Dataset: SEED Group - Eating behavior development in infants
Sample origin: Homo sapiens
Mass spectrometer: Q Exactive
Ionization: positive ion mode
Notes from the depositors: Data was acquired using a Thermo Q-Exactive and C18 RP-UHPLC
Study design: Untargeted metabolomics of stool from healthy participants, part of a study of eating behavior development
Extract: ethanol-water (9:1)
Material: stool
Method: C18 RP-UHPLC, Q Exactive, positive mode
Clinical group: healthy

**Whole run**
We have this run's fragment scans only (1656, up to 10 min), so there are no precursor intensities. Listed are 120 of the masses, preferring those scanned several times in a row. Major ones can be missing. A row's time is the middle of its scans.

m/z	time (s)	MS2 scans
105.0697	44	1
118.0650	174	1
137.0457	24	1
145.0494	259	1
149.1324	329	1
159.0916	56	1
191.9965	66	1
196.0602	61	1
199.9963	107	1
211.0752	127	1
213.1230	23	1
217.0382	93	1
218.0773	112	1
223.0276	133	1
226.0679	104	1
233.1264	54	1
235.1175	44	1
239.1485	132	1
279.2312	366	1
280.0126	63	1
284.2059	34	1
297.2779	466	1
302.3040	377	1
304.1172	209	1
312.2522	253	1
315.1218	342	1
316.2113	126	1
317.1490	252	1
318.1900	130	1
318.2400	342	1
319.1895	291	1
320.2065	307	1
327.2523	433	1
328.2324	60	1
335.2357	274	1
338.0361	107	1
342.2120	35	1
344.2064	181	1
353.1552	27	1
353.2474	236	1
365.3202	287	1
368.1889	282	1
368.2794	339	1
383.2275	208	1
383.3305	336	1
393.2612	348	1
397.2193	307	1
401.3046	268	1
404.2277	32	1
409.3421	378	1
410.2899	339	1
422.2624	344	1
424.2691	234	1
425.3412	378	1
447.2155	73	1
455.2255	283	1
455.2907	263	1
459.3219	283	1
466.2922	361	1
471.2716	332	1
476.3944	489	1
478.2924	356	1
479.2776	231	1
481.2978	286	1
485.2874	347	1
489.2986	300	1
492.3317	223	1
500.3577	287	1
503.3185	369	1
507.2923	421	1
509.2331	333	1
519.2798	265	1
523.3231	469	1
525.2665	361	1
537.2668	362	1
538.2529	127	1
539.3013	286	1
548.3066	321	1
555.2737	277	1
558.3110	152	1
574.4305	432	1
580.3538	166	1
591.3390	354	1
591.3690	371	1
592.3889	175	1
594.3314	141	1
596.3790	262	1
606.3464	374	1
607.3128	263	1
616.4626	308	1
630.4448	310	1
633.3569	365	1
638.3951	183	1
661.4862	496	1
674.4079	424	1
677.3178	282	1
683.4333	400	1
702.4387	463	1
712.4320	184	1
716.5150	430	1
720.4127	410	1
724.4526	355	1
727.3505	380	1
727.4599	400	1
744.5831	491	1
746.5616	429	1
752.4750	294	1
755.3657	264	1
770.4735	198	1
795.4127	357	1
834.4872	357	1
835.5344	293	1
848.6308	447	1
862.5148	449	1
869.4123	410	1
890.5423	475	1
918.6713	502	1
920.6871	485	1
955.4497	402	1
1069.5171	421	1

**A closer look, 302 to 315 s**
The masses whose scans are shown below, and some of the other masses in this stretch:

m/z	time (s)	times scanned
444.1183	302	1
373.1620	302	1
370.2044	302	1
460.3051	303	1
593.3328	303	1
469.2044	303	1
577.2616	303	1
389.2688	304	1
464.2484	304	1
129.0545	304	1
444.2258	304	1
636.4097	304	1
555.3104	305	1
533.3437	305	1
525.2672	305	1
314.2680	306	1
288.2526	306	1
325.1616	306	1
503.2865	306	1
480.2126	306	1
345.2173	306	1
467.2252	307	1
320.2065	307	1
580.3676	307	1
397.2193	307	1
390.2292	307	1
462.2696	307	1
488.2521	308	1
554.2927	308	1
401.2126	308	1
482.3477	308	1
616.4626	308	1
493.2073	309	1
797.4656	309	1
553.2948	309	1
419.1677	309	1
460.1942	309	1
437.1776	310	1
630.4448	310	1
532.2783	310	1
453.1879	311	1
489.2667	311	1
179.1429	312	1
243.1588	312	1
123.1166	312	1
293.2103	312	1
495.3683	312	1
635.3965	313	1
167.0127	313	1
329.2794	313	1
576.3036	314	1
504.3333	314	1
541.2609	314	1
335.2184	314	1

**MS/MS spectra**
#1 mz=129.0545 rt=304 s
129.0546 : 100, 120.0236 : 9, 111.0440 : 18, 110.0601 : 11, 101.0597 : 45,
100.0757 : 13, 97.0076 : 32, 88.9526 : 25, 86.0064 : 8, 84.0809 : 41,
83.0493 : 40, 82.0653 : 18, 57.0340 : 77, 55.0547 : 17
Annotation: Precursor loses H2O to 111.0440, CO to 101.0597, CH2O2 to 83.0493, C2H2O3 to 55.0547. By mass alone: 111.0440 C6H7O2+, 101.0597 C5H9O2+, 83.0493 C5H7O+, 57.0340 C3H5O+, 55.0547 C4H7+.

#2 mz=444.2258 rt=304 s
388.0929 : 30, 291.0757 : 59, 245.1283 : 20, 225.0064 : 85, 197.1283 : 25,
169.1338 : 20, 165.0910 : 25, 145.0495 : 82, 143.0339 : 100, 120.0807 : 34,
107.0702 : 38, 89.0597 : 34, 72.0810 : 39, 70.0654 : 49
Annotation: The ion is C18H38NO9S+. Likely class: Fatty Acyls. A better scan would help confirm this.
Peak assignments:
89.0597 C4H9O2+
107.0702 C4H11O3+
143.0339 C6H7O4+
145.0495 C6H9O4+
165.0910 C10H13O2+
225.0064 C6H9O7S+
291.0757 C8H19O9S+ loss of C10H19N

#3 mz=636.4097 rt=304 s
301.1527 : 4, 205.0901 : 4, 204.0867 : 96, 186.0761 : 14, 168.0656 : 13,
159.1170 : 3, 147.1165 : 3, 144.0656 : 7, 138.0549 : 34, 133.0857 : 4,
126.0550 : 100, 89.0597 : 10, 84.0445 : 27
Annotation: Ranked ion formulas (unconfirmed): C35H58NO9+, score 0.80. Under C35H58NO9+: peaks explained: 204.0867 C8H14NO5+, 186.0761 C8H12NO4+, 168.0656 C8H10NO3+.

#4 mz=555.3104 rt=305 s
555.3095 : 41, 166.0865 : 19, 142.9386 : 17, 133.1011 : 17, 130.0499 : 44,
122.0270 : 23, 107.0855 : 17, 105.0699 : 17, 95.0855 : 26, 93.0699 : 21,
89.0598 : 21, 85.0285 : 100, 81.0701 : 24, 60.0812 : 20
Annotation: By mass alone: 166.0865 C9H12NO2+, 130.0499 C5H8NO3+, 107.0855 C8H11+, 105.0699 C8H9+, 95.0855 C7H11+, 93.0699 C7H9+, 89.0598 C4H9O2+, 85.0285 C4H5O2+, 81.0701 C6H9+, 60.0812 C3H10N+.

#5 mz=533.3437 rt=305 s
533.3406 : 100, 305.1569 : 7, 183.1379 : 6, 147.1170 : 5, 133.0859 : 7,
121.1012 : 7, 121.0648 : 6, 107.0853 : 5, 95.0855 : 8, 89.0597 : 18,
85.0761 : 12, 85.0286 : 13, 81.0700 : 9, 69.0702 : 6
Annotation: By mass alone: 147.1170 C11H15+, 121.1012 C9H13+, 121.0648 C8H9O+, 107.0853 C8H11+, 95.0855 C7H11+, 89.0597 C4H9O2+, 85.0761 C4H9N2+, 85.0286 C4H5O2+, 81.0700 C6H9+, 69.0702 C5H9+. Ranked ion formulas (unconfirmed): C26H49N2O9+, score 0.16.

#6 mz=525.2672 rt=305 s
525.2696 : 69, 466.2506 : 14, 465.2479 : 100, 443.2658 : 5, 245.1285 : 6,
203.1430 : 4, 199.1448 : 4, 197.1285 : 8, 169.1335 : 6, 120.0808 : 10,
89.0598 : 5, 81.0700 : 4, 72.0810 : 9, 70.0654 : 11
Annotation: Precursor loses C2H4O2 to 465.2479. By mass alone: 169.1335 C9H17N2O+, 120.0808 C8H10N+, 72.0810 C4H10N+, 70.0654 C4H8N+.

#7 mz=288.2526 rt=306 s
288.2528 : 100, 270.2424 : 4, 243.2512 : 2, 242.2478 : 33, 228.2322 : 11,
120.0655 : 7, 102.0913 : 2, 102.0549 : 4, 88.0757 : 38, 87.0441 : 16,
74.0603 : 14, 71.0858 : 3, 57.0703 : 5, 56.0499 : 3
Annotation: Likely formula C16H33NO3 ([M+H]+, ion C16H34NO3+). Likely class: Carboxylic acids and derivatives.
Ranked candidates for C16H33NO3 [M+H]+:
0.25 2-[dodecyl(2-hydroxyethyl)amino]acetic acid, CCCCCCCCCCCCN(CCO)CC(=O)O
0.75 other
Peak assignments:
56.0499 C3H6N+
57.0703 C4H9+
71.0858 C5H11+
74.0603 C3H8NO+
87.0441 C4H7O2+
88.0757 C4H10NO+
102.0549 C4H8NO2+ loss of C12H26O
102.0913 C5H12NO+ loss of C11H22O2
120.0655 C4H10NO3+ loss of C12H24
228.2322 C14H30NO+ loss of C2H4O2
242.2478 C15H32NO+ loss of CH2O2
270.2424 C16H32NO2+ loss of H2O
288.2528 precursor

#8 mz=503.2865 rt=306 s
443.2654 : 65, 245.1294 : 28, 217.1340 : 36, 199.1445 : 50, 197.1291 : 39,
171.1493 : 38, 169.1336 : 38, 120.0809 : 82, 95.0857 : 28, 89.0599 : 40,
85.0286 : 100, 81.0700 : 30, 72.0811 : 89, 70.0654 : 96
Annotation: Precursor loses C2H4O2 to 443.2654. By mass alone: 171.1493 C9H19N2O+, 169.1336 C9H17N2O+, 120.0809 C8H10N+, 95.0857 C7H11+, 89.0599 C4H9O2+, 85.0286 C4H5O2+, 81.0700 C6H9+, 72.0811 C4H10N+, 70.0654 C4H8N+.

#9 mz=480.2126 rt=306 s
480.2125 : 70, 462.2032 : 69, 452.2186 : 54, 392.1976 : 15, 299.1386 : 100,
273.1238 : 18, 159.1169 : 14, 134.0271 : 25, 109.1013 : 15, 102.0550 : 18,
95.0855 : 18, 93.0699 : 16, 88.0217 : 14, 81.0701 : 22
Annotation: Tentative composition C26H30N3O6+.
Ranked candidates for C26H29N3O6 [M+H]+:
0.05 C=CC1=C(C)C(=Cc2[nH]c(Cc3[nH]c(C=O)c(C)c3CCC(=O)O)c(CCC(=O)O)c2C)NC1=O
0.05 C=CC1=C(C)C(=O)NC1=Cc1[nH]c(Cc2[nH]c(C=O)c(C)c2CCC(=O)O)c(CCC(=O)O)c1C
0.90 other
Peak assignments:
81.0701 C6H9+
93.0699 C7H9+
95.0855 C7H11+
102.0550 C4H8NO2+
109.1013 C8H13+
159.1169 C12H15+
273.1238 C15H17N2O3+
299.1386 C17H19N2O3+ loss of C9H11NO3
392.1976 C23H26N3O3+ loss of C3H4O3
452.2186 C25H30N3O5+ loss of CO
462.2032 C26H28N3O5+ loss of H2O
480.2125 precursor

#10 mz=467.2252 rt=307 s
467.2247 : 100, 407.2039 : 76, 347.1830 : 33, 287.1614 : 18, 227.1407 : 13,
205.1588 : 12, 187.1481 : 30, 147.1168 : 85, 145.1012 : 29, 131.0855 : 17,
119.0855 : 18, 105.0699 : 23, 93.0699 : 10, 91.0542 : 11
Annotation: Likely formula C22H36O9 ([M+Na]+, ion C22H36NaO9+).
Peak assignments:
91.0542 C7H7+
93.0699 C7H9+
105.0699 C8H9+
119.0855 C9H11+
131.0855 C10H11+
145.1012 C11H13+
147.1168 C11H15+
187.1481 C14H19+
205.1588 C14H21O+
227.1407 C14H20NaO+
287.1614 C16H24NaO3+ loss of C6H12O6
347.1830 C18H28NaO5+ loss of C4H8O4
407.2039 C20H32NaO7+ loss of C2H4O2
467.2247 precursor

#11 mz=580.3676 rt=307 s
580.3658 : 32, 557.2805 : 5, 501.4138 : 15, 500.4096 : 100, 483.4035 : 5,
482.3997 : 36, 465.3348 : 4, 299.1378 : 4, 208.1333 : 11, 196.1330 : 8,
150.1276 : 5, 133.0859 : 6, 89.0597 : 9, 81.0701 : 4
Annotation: Precursor loses SO3 to 500.4096. By mass alone: 89.0597 C4H9O2+.

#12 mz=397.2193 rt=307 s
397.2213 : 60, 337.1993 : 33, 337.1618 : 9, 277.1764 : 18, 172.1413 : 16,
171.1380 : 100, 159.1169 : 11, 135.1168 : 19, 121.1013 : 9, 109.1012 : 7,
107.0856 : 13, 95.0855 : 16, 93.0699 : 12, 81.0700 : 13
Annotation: Likely formula C19H34O7 ([M+Na]+, ion C19H34NaO7+).
Peak assignments:
81.0700 C6H9+
93.0699 C7H9+
95.0855 C7H11+
107.0856 C8H11+
109.1012 C8H13+
121.1013 C9H13+
135.1168 C10H15+
159.1169 C12H15+
171.1380 C10H19O2+
277.1764 C15H26NaO3+ loss of C4H8O4
337.1618 C16H26NaO6+ loss of C3H8O
337.1993 C17H30NaO5+ loss of C2H4O2
397.2213 precursor

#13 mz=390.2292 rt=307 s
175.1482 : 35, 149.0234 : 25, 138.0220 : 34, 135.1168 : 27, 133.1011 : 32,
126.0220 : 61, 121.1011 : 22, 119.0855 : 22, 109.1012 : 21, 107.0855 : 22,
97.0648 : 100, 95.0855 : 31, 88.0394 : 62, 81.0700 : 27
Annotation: By mass alone: 135.1168 C10H15+, 121.1011 C9H13+, 119.0855 C9H11+, 109.1012 C8H13+, 107.0855 C8H11+, 97.0648 C6H9O+, 95.0855 C7H11+, 88.0394 C3H6NO2+, 81.0700 C6H9+. Ranked ion formulas (unconfirmed): C19H36NO5S+, score 0.31.

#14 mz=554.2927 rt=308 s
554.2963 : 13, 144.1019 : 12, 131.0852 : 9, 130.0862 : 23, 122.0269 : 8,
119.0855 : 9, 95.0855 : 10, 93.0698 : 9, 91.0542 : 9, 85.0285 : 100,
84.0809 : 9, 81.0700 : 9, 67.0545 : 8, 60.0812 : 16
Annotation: Ranked ion formulas (unconfirmed): C32H44NO5S+, score 0.75; C28H44NO10+, score 0.12. The first would be C32H43NO5S as [M+H]+. Under C32H44NO5S+: fragments: 144.1019 C7H14NO2+, 131.0852 C10H11+, 130.0862 C6H12NO2+, 122.0269 C3H8NO2S+, 119.0855 C9H11+, 95.0855 C7H11+, 93.0698 C7H9+, 91.0542 C7H7+, 85.0285 C4H5O2+, 84.0809 C5H10N+, 81.0700 C6H9+, 67.0545 C5H7+, 60.0812 C3H10N+.

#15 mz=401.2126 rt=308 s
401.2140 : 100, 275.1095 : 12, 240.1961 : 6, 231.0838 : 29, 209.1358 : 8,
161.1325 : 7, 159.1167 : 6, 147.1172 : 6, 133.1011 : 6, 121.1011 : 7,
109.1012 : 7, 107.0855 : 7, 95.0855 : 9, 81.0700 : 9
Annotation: Likely formula C18H34O8 ([M+Na]+, ion C18H34NaO8+). A better scan would help confirm this.
Ranked candidates for C18H34O8 [M+Na]+:
0.28 CCCCCCCC(=O)OCCOCCOCCOCCOCC(=O)O
0.04 CCCCC(CC)C(=O)OCCOCCOCCOCCOCC(=O)O
0.68 other
Peak assignments:
81.0700 C6H9+
95.0855 C7H11+
107.0855 C8H11+
109.1012 C8H13+
121.1011 C9H13+
147.1172 C11H15+
159.1167 C12H15+
161.1325 C12H17+
231.0838 C8H16NaO6+ loss of C10H18O2
275.1095 C10H20NaO7+ loss of C8H14O
401.2140 precursor

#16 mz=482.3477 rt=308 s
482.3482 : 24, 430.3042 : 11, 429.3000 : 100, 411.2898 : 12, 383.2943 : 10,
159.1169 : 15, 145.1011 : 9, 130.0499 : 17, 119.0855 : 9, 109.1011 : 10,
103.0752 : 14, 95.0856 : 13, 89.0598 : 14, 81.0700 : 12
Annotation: Likely formula C27H44O6 ([M+NH4]+, ion C27H48NO6+).
Peak assignments:
81.0700 C6H9+
95.0856 C7H11+
103.0752 C5H11O2+
109.1011 C8H13+
119.0855 C9H11+
145.1011 C11H13+
159.1169 C12H15+
383.2943 C26H39O2+
411.2898 C27H39O3+
429.3000 C27H41O4+ loss of 2 H2O + NH3
482.3482 precursor

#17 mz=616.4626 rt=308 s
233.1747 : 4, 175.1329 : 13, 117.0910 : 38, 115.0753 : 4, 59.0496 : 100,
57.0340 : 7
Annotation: Likely PPG (10), CC(O)COC(C)COC(C)COC(C)COC(C)COC(C)COC(C)COC(C)COC(C)COC(C)CO (C30H62O11, [M+NH4]+). Likely class: Organooxygen compounds.
Ranked candidates for C30H62O11 [M+NH4]+:
0.81 PPG (10), CC(O)COC(C)COC(C)COC(C)COC(C)COC(C)COC(C)COC(C)COC(C)COC(C)CO
0.06 CC(O)COC(C)COC(C)COC(C)COC(C)COCC(C)OCC(C)OCC(C)OCC(C)OCC(C)O
0.13 other
Peak assignments:
57.0340 C3H5O+
59.0496 C3H7O+
115.0753 C6H11O2+
117.0910 C6H13O2+
175.1329 C9H19O3+
233.1747 C12H25O4+

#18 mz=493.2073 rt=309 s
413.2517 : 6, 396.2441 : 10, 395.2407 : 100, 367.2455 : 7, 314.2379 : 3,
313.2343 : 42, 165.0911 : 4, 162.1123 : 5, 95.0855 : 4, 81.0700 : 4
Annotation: Tentative composition C20H38NaO10S+.
Peak assignments:
81.0700 C6H9+
165.0911 C10H13O2+
313.2343 C16H34NaO4+ loss of C4H4O6S
367.2455 C19H36NaO5+ loss of CH2O5S
395.2407 C20H36NaO6+ loss of H2O4S
413.2517 C20H38NaO7+ loss of SO3

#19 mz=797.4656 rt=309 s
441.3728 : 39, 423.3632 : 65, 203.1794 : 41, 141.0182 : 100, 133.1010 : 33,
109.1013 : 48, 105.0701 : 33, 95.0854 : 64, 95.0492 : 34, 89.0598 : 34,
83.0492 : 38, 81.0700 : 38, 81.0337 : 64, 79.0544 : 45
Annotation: Tentatively Soyasaponin III, CC1(C)CC(O)C2(C)CCC3(C)C(=CCC4C5(C)CCC(OC6OC(C(=O)O)C(O)C(O)C6OC6OC(CO)C(O)C(O)C6O)C(C)(CO)C5CCC43C)C2C1 or a related isomer (C42H68O14, [M+H]+).
Ranked candidates for C42H68O14 [M+H]+:
0.28 Soyasaponin III, CC1(C)CC(O)C2(C)CCC3(C)C(=CCC4C5(C)CCC(OC6OC(C(=O)O)C(O)C(O)C6OC6OC(CO)C(O)C(O)C6O)C(C)(CO)C5CCC43C)C2C1
0.72 other
Peak assignments:
79.0544 C6H7+
81.0337 C5H5O+
81.0700 C6H9+
83.0492 C5H7O+
89.0598 C4H9O2+
95.0492 C6H7O+
95.0854 C7H11+
105.0701 C8H9+
109.1013 C8H13+
141.0182 C6H5O4+
203.1794 C15H23+
423.3632 C30H47O+
441.3728 C30H49O2+

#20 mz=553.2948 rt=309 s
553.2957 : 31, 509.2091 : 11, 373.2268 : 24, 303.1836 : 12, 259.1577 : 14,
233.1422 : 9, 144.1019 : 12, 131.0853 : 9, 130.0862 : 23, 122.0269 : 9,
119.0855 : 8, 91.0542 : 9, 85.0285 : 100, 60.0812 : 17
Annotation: By mass alone: 144.1019 C7H14NO2+, 131.0853 C10H11+, 130.0862 C6H12NO2+, 119.0855 C9H11+, 91.0542 C7H7+, 85.0285 C4H5O2+, 60.0812 C3H10N+.

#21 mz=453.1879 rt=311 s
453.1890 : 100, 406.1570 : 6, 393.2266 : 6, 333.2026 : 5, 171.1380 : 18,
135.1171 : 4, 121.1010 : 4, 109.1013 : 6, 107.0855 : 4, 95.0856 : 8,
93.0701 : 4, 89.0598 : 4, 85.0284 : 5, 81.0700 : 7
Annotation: Tentative composition C24H30NaO7+. Another ion of the same compound would help confirm this.
Peak assignments:
81.0700 C6H9+
85.0284 C4H5O2+
93.0701 C7H9+
95.0856 C7H11+
107.0855 C8H11+
109.1013 C8H13+
121.1010 C9H13+
135.1171 C10H15+
171.1380 C10H19O2+
453.1890 precursor

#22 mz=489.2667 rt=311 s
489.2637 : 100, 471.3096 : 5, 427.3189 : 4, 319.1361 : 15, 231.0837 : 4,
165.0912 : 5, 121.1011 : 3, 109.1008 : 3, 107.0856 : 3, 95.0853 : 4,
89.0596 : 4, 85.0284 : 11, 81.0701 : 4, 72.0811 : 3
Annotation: By mass alone: 121.1011 C9H13+, 109.1008 C8H13+, 107.0856 C8H11+, 95.0853 C7H11+, 89.0596 C4H9O2+, 85.0284 C4H5O2+, 81.0701 C6H9+, 72.0811 C4H10N+.

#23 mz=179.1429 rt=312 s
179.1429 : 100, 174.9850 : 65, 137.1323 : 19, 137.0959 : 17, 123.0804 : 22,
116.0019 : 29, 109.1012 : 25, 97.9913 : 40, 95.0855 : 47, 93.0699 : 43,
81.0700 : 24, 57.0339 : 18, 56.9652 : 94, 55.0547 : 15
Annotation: The ion is C12H19O+.
Peak assignments:
55.0547 C4H7+ loss of C8H12O
57.0339 C3H5O+ loss of C9H14
81.0700 C6H9+ loss of C6H10O
93.0699 C7H9+ loss of C5H10O
95.0855 C7H11+ loss of C5H8O
109.1012 C8H13+ loss of C4H6O
123.0804 C8H11O+ loss of C4H8
137.0959 C9H13O+ loss of C3H6
137.1323 C10H17+ loss of C2H2O
179.1429 precursor

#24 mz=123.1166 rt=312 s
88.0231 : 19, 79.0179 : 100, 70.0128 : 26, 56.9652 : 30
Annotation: Tentative composition C9H15+. Much of the strong signal is not assigned to this ion.

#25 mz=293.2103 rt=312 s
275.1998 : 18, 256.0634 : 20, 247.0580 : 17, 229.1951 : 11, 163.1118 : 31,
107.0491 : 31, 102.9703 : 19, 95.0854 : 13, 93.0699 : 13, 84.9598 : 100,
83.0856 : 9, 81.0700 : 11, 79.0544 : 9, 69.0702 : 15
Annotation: Likely formula C18H28O3 ([M+H]+, ion C18H29O3+). Much of the strong signal is not assigned to this ion.

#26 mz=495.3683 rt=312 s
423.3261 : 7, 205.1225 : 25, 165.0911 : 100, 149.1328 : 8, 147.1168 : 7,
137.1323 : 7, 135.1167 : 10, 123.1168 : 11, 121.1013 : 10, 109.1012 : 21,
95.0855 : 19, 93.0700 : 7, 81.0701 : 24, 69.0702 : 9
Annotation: Likely formula C29H50O6 ([M+H]+, ion C29H51O6+). Likely class: Prenol lipids.
Peak assignments:
69.0702 C5H9+
81.0701 C6H9+
93.0700 C7H9+
95.0855 C7H11+
109.1012 C8H13+
121.1013 C9H13+
123.1168 C9H15+
135.1167 C10H15+
137.1323 C10H17+
147.1168 C11H15+
149.1328 C11H17+
165.0911 C10H13O2+
205.1225 C13H17O2+
423.3261 C29H43O2+

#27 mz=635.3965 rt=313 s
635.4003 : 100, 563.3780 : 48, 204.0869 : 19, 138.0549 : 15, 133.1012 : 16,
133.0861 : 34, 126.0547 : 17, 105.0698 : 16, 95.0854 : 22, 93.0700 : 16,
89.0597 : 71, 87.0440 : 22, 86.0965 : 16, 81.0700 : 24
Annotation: By mass alone: 138.0549 C7H8NO2+, 126.0547 C6H8NO2+, 105.0698 C8H9+, 95.0854 C7H11+, 93.0700 C7H9+, 89.0597 C4H9O2+, 87.0440 C4H7O2+, 86.0965 C5H12N+, 81.0700 C6H9+.

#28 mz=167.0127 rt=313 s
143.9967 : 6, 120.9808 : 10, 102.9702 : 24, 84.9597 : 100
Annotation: Likely inorganic or metal-containing ion.

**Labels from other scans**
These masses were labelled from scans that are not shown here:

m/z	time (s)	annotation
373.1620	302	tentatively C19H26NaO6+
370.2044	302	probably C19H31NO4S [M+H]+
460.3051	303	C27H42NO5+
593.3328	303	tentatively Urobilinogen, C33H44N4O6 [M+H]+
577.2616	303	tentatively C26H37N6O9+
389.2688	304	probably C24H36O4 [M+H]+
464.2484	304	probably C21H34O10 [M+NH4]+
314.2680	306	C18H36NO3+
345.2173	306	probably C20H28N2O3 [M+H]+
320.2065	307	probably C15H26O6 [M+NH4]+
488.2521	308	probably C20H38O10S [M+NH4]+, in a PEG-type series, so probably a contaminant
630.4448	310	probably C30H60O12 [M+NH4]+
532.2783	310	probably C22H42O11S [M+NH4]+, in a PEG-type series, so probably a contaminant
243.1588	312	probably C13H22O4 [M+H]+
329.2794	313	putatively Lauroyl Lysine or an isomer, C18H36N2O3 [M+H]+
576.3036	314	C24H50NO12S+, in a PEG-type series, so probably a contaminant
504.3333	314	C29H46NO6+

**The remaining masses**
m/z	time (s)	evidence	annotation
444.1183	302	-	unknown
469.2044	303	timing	probably [M+Na]+ of the molecule that gives 464.2484 (C21H34O10)
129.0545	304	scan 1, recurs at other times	unknown (perhaps background, or a peak's tail)
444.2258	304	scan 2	probably C18H38NO9S+, in a PEG-type series, so probably a contaminant
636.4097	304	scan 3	unknown
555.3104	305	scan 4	unknown
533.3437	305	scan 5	unknown
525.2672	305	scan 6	unknown
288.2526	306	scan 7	probably C16H33NO3 [M+H]+
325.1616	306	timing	probably [M+Na]+ of the molecule that gives 320.2065 (C15H26O6)
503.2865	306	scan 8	unknown
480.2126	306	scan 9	tentatively C26H30N3O6+
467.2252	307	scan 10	probably C22H36O9 [M+Na]+
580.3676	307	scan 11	unknown
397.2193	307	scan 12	probably C19H34O7 [M+Na]+
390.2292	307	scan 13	unknown
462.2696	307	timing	probably [M+NH4]+ of the molecule that gives 467.2252 (C22H36O9)
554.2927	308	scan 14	unknown
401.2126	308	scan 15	probably C18H34O8 [M+Na]+
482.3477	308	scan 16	probably C27H44O6 [M+NH4]+
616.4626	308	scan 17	likely PPG (10), C30H62O11 [M+NH4]+, usually a lab contaminant
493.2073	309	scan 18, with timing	probably [M+Na]+ of the molecule that gives 488.2521 (C20H38O10S), in a PEG-type series, so probably a contaminant
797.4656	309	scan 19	tentatively Soyasaponin III or an isomer, C42H68O14 [M+H]+
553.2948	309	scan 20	unknown
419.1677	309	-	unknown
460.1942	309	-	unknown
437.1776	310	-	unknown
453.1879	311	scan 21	tentatively C24H30NaO7+
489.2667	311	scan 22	unknown
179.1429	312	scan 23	C12H19O+
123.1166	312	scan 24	tentatively C9H15+ (the spectrum may be mixed)
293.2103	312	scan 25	probably C18H28O3 [M+H]+ (the spectrum may be mixed)
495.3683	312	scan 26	probably C29H50O6 [M+H]+
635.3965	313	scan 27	unknown
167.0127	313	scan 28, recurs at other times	probably an inorganic or metal-containing ion (perhaps background, or a peak's tail)
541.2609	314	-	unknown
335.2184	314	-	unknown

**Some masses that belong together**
- At 304 s, 2 masses probably come from one molecule, C21H34O10: 464.2484 [M+NH4]+ and 469.2044 [M+Na]+.
- At 307 s, 2 masses probably come from one molecule, C22H36O9: 467.2252 [M+Na]+ and 462.2696 [M+NH4]+.
- At 307 s, 2 masses probably come from one molecule, C15H26O6: 320.2065 [M+NH4]+ and 325.1616 [M+Na]+.
- At 308 s, 2 masses probably come from one molecule, C20H38O10S, in a PEG-type series, so probably a contaminant: 488.2521 [M+NH4]+ and 493.2073 [M+Na]+.